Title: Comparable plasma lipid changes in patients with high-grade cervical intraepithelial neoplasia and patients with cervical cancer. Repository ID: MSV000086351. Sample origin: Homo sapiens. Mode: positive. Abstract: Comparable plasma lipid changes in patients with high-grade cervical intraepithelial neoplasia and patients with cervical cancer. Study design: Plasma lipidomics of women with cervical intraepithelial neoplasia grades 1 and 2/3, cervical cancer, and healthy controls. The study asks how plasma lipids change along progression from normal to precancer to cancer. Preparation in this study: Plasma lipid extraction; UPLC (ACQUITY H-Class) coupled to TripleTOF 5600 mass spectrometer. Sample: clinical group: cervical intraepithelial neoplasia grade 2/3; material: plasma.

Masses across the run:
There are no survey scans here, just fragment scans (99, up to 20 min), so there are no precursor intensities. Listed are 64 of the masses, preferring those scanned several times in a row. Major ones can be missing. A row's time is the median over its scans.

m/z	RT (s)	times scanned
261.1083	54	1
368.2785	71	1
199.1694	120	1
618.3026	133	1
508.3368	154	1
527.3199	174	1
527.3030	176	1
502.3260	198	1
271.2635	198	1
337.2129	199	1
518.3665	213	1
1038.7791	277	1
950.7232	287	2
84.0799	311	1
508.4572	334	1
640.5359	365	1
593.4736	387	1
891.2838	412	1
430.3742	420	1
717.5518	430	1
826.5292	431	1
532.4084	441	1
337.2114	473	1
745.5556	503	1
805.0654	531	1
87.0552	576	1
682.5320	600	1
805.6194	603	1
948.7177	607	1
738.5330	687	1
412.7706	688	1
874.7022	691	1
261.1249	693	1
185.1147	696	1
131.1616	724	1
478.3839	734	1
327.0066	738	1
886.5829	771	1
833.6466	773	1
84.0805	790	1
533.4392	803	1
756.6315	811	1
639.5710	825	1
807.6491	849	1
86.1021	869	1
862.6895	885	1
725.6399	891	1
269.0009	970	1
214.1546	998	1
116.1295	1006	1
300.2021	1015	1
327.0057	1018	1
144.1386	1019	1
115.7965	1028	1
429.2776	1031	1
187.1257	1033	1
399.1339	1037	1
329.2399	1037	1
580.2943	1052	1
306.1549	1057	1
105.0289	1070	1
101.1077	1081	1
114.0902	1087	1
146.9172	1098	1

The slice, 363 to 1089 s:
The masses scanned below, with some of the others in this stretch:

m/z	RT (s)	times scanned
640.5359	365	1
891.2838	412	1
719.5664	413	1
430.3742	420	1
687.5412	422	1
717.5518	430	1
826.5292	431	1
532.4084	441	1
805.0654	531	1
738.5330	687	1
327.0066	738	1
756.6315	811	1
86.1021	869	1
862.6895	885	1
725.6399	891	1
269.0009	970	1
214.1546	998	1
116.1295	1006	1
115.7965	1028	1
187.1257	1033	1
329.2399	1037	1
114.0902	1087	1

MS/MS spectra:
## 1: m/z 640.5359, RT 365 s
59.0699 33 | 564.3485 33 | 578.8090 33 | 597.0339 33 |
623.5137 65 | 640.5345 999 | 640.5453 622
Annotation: Reads as inorganic or metal-containing ion.

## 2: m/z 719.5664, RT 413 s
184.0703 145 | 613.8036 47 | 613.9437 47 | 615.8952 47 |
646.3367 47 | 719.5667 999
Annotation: Tentative composition C39H80N2O7P+. This scan alone may not settle the call.

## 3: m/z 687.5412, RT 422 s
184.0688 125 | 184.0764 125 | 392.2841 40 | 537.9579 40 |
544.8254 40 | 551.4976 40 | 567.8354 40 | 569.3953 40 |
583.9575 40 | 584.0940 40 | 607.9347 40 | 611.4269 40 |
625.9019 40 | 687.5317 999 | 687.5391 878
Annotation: Tentative composition C38H76N2O6P+.

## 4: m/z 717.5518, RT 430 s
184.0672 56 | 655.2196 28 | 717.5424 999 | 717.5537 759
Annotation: Tentative composition C39H78N2O7P+. This scan alone may not settle the call.

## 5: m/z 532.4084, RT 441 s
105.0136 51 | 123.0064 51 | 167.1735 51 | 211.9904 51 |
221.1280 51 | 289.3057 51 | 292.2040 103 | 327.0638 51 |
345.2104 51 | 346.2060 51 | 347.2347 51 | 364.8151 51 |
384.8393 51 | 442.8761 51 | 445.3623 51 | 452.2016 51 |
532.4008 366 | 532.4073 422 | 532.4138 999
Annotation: Tentative composition C30H59O5S+. What was isolated is the M+1 isotope of that ion.

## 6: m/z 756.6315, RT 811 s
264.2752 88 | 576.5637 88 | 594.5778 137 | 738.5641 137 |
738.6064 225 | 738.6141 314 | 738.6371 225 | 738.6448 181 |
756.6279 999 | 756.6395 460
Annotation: Tentative composition C44H86NO8+.

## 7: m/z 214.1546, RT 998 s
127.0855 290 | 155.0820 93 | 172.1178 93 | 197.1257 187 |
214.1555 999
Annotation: The ion is C10H20N3O2+.
Fragment ions: 127.0855 C6H11N2O+; 155.0820 C7H11N2O2+; 214.1555 precursor

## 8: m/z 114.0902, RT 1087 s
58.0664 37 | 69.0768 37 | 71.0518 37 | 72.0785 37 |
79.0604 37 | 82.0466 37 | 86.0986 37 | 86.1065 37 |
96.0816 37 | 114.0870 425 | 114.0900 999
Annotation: The ion is C6H12NO+. This scan alone may not settle the call.

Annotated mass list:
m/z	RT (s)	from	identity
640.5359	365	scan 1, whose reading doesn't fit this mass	unlabelled
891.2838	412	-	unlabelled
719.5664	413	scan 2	tentatively C39H80N2O7P+
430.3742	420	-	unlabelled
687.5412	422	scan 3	tentatively C38H76N2O6P+
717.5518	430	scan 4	tentatively C39H78N2O7P+
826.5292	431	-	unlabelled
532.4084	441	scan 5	perhaps an isotope peak of C30H59O5S+
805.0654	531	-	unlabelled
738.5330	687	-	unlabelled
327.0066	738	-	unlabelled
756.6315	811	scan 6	tentatively C44H86NO8+
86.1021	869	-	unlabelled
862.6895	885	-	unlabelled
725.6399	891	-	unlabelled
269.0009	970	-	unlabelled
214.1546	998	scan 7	C10H20N3O2+
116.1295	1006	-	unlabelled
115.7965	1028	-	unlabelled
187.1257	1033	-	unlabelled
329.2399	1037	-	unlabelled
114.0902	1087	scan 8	probably C6H12NO+